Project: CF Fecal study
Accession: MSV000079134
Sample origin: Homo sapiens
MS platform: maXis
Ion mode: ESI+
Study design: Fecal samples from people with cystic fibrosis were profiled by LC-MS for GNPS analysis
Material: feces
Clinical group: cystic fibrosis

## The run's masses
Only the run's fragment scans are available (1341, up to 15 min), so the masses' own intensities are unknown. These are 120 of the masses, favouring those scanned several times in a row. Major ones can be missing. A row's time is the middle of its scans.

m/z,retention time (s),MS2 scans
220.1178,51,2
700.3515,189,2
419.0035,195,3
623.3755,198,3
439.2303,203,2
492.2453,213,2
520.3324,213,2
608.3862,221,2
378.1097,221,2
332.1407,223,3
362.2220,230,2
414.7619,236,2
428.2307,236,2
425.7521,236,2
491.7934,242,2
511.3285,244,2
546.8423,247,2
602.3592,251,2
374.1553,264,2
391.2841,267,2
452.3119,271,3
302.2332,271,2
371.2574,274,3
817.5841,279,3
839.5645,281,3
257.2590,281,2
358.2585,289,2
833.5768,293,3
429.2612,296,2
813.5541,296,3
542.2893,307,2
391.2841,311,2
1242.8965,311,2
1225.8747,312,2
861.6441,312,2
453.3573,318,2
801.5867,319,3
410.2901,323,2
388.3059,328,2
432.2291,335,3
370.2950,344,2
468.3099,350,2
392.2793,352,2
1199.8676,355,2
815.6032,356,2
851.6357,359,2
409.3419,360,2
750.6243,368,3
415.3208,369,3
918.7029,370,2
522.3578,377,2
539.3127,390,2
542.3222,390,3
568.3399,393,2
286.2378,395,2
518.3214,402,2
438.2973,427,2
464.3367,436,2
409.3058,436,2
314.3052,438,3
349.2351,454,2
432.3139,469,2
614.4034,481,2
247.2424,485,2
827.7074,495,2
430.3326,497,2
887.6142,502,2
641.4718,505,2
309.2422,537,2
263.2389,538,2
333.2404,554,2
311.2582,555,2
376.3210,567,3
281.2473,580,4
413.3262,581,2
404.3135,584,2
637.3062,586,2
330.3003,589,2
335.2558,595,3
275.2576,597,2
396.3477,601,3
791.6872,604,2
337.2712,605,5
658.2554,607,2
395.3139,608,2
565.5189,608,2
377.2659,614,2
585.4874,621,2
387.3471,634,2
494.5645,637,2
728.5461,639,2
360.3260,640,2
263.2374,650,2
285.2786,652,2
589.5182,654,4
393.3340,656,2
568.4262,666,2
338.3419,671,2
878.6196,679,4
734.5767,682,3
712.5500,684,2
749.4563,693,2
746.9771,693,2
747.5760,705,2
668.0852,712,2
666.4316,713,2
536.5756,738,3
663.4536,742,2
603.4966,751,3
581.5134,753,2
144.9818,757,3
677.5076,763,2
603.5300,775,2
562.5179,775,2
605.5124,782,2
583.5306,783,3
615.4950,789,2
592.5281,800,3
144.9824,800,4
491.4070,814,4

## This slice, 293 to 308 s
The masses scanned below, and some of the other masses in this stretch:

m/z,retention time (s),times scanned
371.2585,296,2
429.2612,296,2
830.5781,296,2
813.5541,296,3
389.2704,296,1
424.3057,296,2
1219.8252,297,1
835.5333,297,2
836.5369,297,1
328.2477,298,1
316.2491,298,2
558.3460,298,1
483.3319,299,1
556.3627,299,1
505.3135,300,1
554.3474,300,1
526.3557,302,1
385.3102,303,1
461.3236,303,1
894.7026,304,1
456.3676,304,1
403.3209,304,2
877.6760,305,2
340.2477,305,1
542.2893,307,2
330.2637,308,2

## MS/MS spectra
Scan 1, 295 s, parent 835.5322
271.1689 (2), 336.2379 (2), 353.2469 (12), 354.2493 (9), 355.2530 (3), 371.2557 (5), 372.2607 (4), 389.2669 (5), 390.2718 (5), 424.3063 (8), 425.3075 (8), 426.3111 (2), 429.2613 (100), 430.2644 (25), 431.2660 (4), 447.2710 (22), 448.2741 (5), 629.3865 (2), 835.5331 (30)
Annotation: Composition C48H76NaO10+; not identified further. Confidence 0.97. Class: Steroids and steroid derivatives.
Annotated peaks: 353.2469 C24H33O2+; 835.5331 C48H76NaO10+ (precursor)

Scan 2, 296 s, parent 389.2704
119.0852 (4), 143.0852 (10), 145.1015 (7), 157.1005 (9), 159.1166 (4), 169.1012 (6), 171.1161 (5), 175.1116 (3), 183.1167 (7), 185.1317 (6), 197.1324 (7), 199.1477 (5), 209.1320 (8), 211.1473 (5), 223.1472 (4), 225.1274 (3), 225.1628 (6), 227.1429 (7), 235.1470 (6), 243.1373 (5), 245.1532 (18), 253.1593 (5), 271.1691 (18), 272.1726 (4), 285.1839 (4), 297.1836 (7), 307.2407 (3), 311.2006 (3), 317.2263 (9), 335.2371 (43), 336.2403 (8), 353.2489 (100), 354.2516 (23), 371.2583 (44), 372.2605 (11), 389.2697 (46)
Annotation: Composition C24H37O4+; not identified further. Confidence 1.00. Class: Steroids and steroid derivatives.
Annotated peaks: 143.0852 C11H11+; 145.1015 C11H13+; 157.1005 C12H13+; 159.1166 C12H15+; 169.1012 C13H13+; 171.1161 C13H15+; 183.1167 C14H15+; 185.1317 C14H17+; 197.1324 C15H17+; 199.1477 C15H19+; 209.1320 C16H17+; 211.1473 C16H19+; 225.1628 C17H21+; 227.1429 C16H19O+; 243.1373 C16H19O2+; 245.1532 C16H21O2+; 271.1691 C18H23O2+; 317.2263 C24H29+; 335.2371 C24H31O+; 353.2489 C24H33O2+; 371.2583 C24H35O3+; 389.2697 C24H37O4+ (precursor)

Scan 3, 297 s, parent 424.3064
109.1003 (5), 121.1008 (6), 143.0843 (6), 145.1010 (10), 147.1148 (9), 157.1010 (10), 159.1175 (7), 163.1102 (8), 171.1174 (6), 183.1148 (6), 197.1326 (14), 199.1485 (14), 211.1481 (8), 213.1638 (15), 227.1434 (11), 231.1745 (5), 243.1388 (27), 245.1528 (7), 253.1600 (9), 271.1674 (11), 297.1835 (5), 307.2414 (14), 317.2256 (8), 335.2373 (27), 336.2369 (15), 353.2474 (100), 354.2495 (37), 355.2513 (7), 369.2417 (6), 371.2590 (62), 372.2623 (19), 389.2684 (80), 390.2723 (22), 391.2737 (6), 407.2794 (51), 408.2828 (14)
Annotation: Likely 3-alpha-7-beta-12-keto, CC(CCC(=O)O)C1CCC2C3C(O)CC4CC(O)CCC4(C)C3CC(=O)C12C (C24H38O5, [M+NH4]+). Confidence 0.79. Class: Steroids and steroid derivatives.
Annotated peaks: 109.1003 C8H13+; 121.1008 C9H13+; 143.0843 C11H11+; 145.1010 C11H13+; 157.1010 C12H13+; 159.1175 C12H15+; 171.1174 C13H15+; 197.1326 C15H17+; 199.1485 C15H19+; 211.1481 C16H19+; 213.1638 C16H21+; 227.1434 C16H19O+; 231.1745 C16H23O+; 307.2414 C23H31+; 335.2373 C24H31O+; 353.2474 C24H33O2+; 371.2590 C24H35O3+; 389.2684 C24H37O4+; 407.2794 C24H39O5+
Candidates for C24H38O5 [M+NH4]+, with the chance of each: 3-alpha-7-beta-12-keto, CC(CCC(=O)O)C1CCC2C3C(O)CC4CC(O)CCC4(C)C3CC(=O)C12C: 79%; other: 21%

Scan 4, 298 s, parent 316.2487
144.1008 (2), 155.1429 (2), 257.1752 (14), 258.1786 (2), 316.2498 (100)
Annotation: Composition C17H34NO4+; not identified further. Confidence 0.99. Class: Fatty Acyls.
Annotated peaks: 144.1008 C7H14NO2+; 155.1429 C10H19O+; 257.1752 C14H25O4+; 316.2498 C17H34NO4+ (precursor)

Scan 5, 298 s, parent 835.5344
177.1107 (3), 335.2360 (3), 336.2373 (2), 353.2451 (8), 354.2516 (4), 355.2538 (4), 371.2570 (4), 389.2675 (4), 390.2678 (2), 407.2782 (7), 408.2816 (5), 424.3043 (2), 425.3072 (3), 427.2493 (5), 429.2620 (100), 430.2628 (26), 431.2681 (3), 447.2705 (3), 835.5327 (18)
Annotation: Elutes with scan 3, and the two masses fit one molecule, C24H38O5, as [M+NH4]+ there and [2M+Na]+ here. So this ion is probably C48H76NaO10+.
Annotated peaks: 427.2493 C26H35O5+; 835.5327 C48H76NaO10+ (precursor)

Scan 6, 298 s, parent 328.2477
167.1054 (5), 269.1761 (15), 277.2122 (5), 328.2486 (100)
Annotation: Composition C18H34NO4+; not identified further. A better scan would help confirm this.

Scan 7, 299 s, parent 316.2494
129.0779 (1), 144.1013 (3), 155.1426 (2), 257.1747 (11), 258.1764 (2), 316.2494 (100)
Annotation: Composition C17H34NO4+; not identified further. Confidence 0.99. Class: Fatty Acyls.
Annotated peaks: 144.1013 C7H14NO2+; 155.1426 C10H19O+; 257.1747 C14H25O4+; 316.2494 C17H34NO4+ (precursor)

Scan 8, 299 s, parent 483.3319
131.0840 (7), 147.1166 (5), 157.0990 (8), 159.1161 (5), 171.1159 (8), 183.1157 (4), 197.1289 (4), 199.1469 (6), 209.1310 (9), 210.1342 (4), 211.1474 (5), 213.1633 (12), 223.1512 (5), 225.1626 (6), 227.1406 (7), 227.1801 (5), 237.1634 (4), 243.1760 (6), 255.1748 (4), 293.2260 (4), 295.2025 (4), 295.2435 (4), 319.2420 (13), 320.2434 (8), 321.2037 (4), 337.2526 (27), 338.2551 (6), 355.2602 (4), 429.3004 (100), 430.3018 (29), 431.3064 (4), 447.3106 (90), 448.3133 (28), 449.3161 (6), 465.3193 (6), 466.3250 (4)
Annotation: Ion C27H47O7+, likely [M+H]+ of C27H46O7; structure open. Confidence 0.91. Class: Steroids and steroid derivatives.
Annotated peaks: 147.1166 C11H15+; 159.1161 C12H15+; 171.1159 C13H15+; 199.1469 C15H19+; 209.1310 C16H17+; 211.1474 C16H19+; 213.1633 C16H21+; 225.1626 C17H21+; 227.1801 C17H23+; 237.1634 C18H21+; 255.1748 C18H23O+; 319.2420 C24H31+; 321.2037 C19H29O4+; 337.2526 C24H33O+; 429.3004 C27H41O4+; 447.3106 C27H43O5+; 465.3193 C27H45O6+
Candidates for C27H46O7 [M+H]+, with the chance of each: CC(CCC(=O)OCC(O)CO)C1CCC2C3C(O)CC4CC(O)CCC4(C)C3CC(O)C12C (in silico): 8%; CC(CCC(=O)OC(CO)CO)C1CCC2C3C(O)CC4CC(O)CCC4(C)C3CC(O)C12C (in silico): 5%; other: 87%

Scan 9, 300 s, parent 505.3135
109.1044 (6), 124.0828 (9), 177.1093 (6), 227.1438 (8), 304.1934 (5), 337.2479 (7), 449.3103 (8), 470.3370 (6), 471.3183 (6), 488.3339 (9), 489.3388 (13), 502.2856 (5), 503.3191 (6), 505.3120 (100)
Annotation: Appears at about the same time as scan 8, and the two masses fit one molecule, C27H46O7, as [M+H]+ there and [M+Na]+ here. That would make the ion C27H46NaO7+.

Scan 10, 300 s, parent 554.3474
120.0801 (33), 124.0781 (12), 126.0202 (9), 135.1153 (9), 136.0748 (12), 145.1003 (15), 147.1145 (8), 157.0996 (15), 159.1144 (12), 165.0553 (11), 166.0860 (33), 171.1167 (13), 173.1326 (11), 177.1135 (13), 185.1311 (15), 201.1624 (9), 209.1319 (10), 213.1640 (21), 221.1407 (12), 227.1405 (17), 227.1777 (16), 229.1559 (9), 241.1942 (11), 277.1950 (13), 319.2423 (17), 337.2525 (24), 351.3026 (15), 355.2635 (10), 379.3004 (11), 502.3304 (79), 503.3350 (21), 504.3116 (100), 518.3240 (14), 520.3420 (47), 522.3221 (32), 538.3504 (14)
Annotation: Composition C33H48NO6+; not identified further. Confidence 0.94. Class: Steroids and steroid derivatives.
Annotated peaks: 120.0801 C8H10N+; 136.0748 C8H10NO+; 145.1003 C11H13+; 165.0553 C9H9O3+; 166.0860 C9H12NO2+; 171.1167 C13H15+; 173.1326 C13H17+; 185.1311 C14H17+; 201.1624 C15H21+; 209.1319 C16H17+; 213.1640 C16H21+; 241.1942 C18H25+; 277.1950 C21H25+; 319.2423 C24H31+; 337.2525 C24H33O+; 351.3026 C26H39+; 355.2635 C24H35O2+; 379.3004 C27H39O+; 504.3116 C32H42NO4+; 518.3240 C33H44NO4+; 522.3221 C32H44NO5+

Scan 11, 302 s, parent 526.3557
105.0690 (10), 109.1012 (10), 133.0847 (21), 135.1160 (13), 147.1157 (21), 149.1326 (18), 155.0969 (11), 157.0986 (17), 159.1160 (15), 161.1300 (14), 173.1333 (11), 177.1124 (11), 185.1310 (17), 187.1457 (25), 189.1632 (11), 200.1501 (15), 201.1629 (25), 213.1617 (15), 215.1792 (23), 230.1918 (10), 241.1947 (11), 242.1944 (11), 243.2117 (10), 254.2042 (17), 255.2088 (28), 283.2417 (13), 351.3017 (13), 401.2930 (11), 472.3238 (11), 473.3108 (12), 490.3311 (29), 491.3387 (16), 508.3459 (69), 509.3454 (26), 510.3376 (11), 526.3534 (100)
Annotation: Composition C29H52NO5S+; not identified further. Confidence 0.95.
Annotated peaks: 105.0690 C8H9+; 109.1012 C8H13+; 135.1160 C10H15+; 147.1157 C11H15+; 149.1326 C11H17+; 159.1160 C12H15+; 189.1632 C14H21+; 201.1629 C15H21+; 215.1792 C16H23+; 241.1947 C18H25+; 242.1944 C14H28NS+; 243.2117 C18H27+; 255.2088 C19H27+; 283.2417 C21H31+; 472.3238 C29H46NO2S+; 508.3459 C29H50NO4S+; 510.3376 C29H50O5S+•; 526.3534 C29H52NO5S+ (precursor)
Candidates for C29H51NO5S [M+H]+, with the chance of each: CCC1C(O)C2C3CCC(C(C)CCC(=O)NS(=O)(=O)C(C)C)C3(C)CCC2C2(C)CCC(O)CC12: 16%; other: 84%

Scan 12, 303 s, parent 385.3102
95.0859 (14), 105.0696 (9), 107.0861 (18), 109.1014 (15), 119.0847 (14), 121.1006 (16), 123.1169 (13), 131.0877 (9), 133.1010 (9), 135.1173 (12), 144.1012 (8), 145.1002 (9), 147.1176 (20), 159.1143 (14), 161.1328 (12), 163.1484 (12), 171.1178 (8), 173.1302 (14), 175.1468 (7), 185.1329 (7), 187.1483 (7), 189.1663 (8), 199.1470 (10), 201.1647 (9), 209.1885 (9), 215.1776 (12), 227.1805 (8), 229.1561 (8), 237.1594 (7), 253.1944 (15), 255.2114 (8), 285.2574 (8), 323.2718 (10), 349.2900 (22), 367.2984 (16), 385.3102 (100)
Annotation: Composition C26H41O2+; not identified further. Confidence 0.98.
Annotated peaks: 95.0859 C7H11+; 105.0696 C8H9+; 107.0861 C8H11+; 109.1014 C8H13+; 119.0847 C9H11+; 121.1006 C9H13+; 123.1169 C9H15+; 133.1010 C10H13+; 135.1173 C10H15+; 145.1002 C11H13+; 161.1328 C12H17+; 163.1484 C12H19+; 185.1329 C14H17+; 187.1483 C14H19+; 199.1470 C15H19+; 201.1647 C15H21+; 209.1885 C14H25O+; 253.1944 C19H25+; 255.2114 C19H27+; 285.2574 C21H33+; 323.2718 C24H35+; 349.2900 C26H37+; 367.2984 C26H39O+; 385.3102 C26H41O2+ (precursor)

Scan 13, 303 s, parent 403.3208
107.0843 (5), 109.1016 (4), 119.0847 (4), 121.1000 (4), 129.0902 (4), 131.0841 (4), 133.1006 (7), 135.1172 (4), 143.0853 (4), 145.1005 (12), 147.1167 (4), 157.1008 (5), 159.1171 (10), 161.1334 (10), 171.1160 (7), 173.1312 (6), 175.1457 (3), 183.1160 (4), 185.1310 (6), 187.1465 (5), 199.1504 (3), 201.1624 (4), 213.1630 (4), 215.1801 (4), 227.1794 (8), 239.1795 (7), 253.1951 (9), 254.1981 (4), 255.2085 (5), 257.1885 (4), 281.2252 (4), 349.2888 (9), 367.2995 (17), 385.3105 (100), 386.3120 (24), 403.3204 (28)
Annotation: Composition C26H43O3+; not identified further. Confidence 1.00. Class: Steroids and steroid derivatives.
Annotated peaks: 119.0847 C9H11+; 129.0902 C7H13O2+; 133.1006 C10H13+; 145.1005 C11H13+; 147.1167 C11H15+; 157.1008 C12H13+; 159.1171 C12H15+; 171.1160 C13H15+; 173.1312 C13H17+; 183.1160 C14H15+; 201.1624 C15H21+; 213.1630 C16H21+; 215.1801 C16H23+; 227.1794 C17H23+; 257.1885 C18H25O+; 349.2888 C26H37+; 367.2995 C26H39O+; 385.3105 C26H41O2+; 403.3204 C26H43O3+ (precursor)

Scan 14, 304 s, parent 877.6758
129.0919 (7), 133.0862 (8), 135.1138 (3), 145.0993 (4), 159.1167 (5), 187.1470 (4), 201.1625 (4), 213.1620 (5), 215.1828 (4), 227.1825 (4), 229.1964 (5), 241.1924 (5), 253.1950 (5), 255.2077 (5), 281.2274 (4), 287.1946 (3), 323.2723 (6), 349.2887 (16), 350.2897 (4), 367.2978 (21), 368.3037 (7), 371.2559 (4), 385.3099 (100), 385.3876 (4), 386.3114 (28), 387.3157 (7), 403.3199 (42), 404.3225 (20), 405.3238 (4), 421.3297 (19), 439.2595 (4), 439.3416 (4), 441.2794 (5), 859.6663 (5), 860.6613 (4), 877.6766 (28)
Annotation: Composition C52H93O10+; not identified further. Confidence 0.92. Class: Steroids and steroid derivatives.
Annotated peaks: 159.1167 C12H15+; 201.1625 C15H21+; 253.1950 C19H25+; 323.2723 C24H35+; 349.2887 C26H37+; 367.2978 C26H39O+; 385.3099 C26H41O2+; 403.3199 C26H43O3+; 421.3297 C26H45O4+; 441.2794 C31H37O2+; 859.6663 C52H91O9+; 877.6766 C52H93O10+ (precursor)

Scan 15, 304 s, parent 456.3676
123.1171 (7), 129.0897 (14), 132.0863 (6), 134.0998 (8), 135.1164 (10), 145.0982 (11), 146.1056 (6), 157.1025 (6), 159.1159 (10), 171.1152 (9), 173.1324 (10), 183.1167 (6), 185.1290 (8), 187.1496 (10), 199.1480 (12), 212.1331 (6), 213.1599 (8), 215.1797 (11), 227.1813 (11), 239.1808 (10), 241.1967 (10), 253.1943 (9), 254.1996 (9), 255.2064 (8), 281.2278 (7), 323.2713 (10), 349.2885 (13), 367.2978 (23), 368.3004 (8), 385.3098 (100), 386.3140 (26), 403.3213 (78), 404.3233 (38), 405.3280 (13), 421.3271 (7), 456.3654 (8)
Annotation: [M+NH4]+ of C26H46O5; a weak lead is CC(O)C(O)CCC(C)C1CCC2C3C(O)CC4CC(O)CCC4(C)C3CC(O)C12C or something close to it. Confidence 0.51. Class: Steroids and steroid derivatives.
Annotated peaks: 123.1171 C9H15+; 135.1164 C10H15+; 159.1159 C12H15+; 173.1324 C13H17+; 183.1167 C14H15+; 199.1480 C15H19+; 215.1797 C16H23+; 323.2713 C24H35+; 367.2978 C26H39O+; 385.3098 C26H41O2+; 403.3213 C26H43O3+; 456.3654 C26H50NO5+ (precursor)
Candidates for C26H46O5 [M+NH4]+, with the chance of each: CC(O)C(O)CCC(C)C1CCC2C3C(O)CC4CC(O)CCC4(C)C3CC(O)C12C: 24%; CC(CCC(O)CCO)C1CCC2C3C(O)CC4CC(O)CCC4(C)C3CC(O)C12C: 15%; other: 61%

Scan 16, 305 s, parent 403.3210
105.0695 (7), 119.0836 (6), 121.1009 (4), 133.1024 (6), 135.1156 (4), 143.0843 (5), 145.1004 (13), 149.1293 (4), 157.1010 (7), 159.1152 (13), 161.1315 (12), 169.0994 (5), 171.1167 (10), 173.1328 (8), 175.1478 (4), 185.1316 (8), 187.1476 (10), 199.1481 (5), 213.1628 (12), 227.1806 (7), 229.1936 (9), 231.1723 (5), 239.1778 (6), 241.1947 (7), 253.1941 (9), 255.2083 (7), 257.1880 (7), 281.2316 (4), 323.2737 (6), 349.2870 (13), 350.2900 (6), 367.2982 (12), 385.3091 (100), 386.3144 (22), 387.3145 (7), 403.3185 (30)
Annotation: Appears at about the same time as scan 15, and together they fit one molecule, C26H46O5, as [M+NH4]+ there and [M+H-2H2O]+ here. That would make the ion C26H43O3+.
Annotated peaks: 105.0695 C8H9+; 121.1009 C9H13+; 135.1156 C10H15+; 143.0843 C11H11+; 145.1004 C11H13+; 157.1010 C12H13+; 161.1315 C12H17+; 171.1167 C13H15+; 173.1328 C13H17+; 175.1478 C13H19+; 185.1316 C14H17+; 187.1476 C14H19+; 199.1481 C15H19+; 213.1628 C16H21+; 229.1936 C17H25+; 241.1947 C18H25+; 323.2737 C24H35+; 349.2870 C26H37+; 367.2982 C26H39O+; 385.3091 C26H41O2+; 403.3185 C26H43O3+ (precursor)

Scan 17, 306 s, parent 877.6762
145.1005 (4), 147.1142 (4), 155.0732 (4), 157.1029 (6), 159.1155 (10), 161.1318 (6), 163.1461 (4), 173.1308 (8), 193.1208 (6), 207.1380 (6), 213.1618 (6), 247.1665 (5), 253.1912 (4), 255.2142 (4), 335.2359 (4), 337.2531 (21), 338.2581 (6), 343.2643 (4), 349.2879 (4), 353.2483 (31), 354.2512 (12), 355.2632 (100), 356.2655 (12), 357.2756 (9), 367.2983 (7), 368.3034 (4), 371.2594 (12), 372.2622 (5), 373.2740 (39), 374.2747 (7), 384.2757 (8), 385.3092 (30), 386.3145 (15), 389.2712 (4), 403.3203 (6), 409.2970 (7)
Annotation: Elutes with scan 15, and together they fit one molecule, C26H46O5, as [M+NH4]+ there and [2M+H]+ here. The ion is then C52H93O10+.
Annotated peaks: 161.1318 C12H17+; 207.1380 C13H19O2+; 337.2531 C24H33O+; 353.2483 C24H33O2+; 355.2632 C24H35O2+; 367.2983 C26H39O+; 371.2594 C24H35O3+; 373.2740 C24H37O3+; 385.3092 C26H41O2+; 403.3203 C26H43O3+
Candidates for C26H46O5 [2M+H]+, with the chance of each: CC(O)C(O)CCC(C)C1CCC2C3C(O)CC4CC(O)CCC4(C)C3CC(O)C12C: 17%; CC(CCC(O)CCO)C1CCC2C3C(O)CC4CC(O)CCC4(C)C3CC(O)C12C: 9%; other: 74%

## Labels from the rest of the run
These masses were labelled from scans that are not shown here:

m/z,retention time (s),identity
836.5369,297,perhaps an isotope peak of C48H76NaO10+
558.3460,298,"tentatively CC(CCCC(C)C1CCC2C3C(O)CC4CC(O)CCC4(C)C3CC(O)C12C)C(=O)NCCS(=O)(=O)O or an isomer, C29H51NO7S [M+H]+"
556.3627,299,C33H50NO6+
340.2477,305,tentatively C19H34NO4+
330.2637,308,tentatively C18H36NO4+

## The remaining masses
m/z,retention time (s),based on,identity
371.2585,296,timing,probably [M+H-2H2O]+ of the molecule that gives 424.3057 (likely 3-alpha-7-beta-12-keto)
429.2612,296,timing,probably [M+Na]+ of the molecule that gives 424.3057 (likely 3-alpha-7-beta-12-keto)
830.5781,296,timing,probably [2M+NH4]+ of the molecule that gives 424.3057 (likely 3-alpha-7-beta-12-keto)
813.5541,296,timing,probably [2M+H]+ of the molecule that gives 424.3057 (likely 3-alpha-7-beta-12-keto)
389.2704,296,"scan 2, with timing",probably [M+H-H2O]+ of the molecule that gives 424.3057 (likely 3-alpha-7-beta-12-keto)
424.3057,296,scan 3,"likely 3-alpha-7-beta-12-keto, C24H38O5 [M+NH4]+"
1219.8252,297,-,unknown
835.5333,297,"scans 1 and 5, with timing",probably [2M+Na]+ of the molecule that gives 424.3057 (likely 3-alpha-7-beta-12-keto)
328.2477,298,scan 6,probably C18H34NO4+
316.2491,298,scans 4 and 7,C17H34NO4+
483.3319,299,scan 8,probably C27H46O7 [M+H]+
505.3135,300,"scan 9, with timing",probably [M+Na]+ of the molecule that gives 483.3319 (C27H46O7)
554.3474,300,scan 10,C33H48NO6+
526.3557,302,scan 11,C29H52NO5S+
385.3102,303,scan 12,C26H41O2+
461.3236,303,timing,probably [M+Na]+ of the molecule that gives 456.3676 (C26H46O5)
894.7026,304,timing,probably [2M+NH4]+ of the molecule that gives 456.3676 (C26H46O5)
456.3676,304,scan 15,"tentatively CC(O)C(O)CCC(C)C1CCC2C3C(O)CC4CC(O)CCC4(C)C3CC(O)C12C or an isomer, C26H46O5 [M+NH4]+"
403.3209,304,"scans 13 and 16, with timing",probably [M+H-2H2O]+ of the molecule that gives 456.3676 (C26H46O5)
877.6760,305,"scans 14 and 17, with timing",probably [2M+H]+ of the molecule that gives 456.3676 (C26H46O5)
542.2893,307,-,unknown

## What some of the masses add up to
- At 296 s, 7 masses probably come from one molecule, likely 3-alpha-7-beta-12-keto (C24H38O5): 424.3057 [M+NH4]+, 429.2612 [M+Na]+, 389.2704 [M+H-H2O]+, 371.2585 [M+H-2H2O]+, 813.5541 [2M+H]+, 835.5333 [2M+Na]+ and 830.5781 [2M+NH4]+.
- At 299 s, 2 masses probably come from one molecule, C27H46O7: 483.3319 [M+H]+ and 505.3135 [M+Na]+.
- At 304 s, 5 masses probably come from one molecule, tentatively CC(O)C(O)CCC(C)C1CCC2C3C(O)CC4CC(O)CCC4(C)C3CC(O)C12C or an isomer (C26H46O5): 456.3676 [M+NH4]+, 461.3236 [M+Na]+, 403.3209 [M+H-2H2O]+, 877.6760 [2M+H]+ and 894.7026 [2M+NH4]+.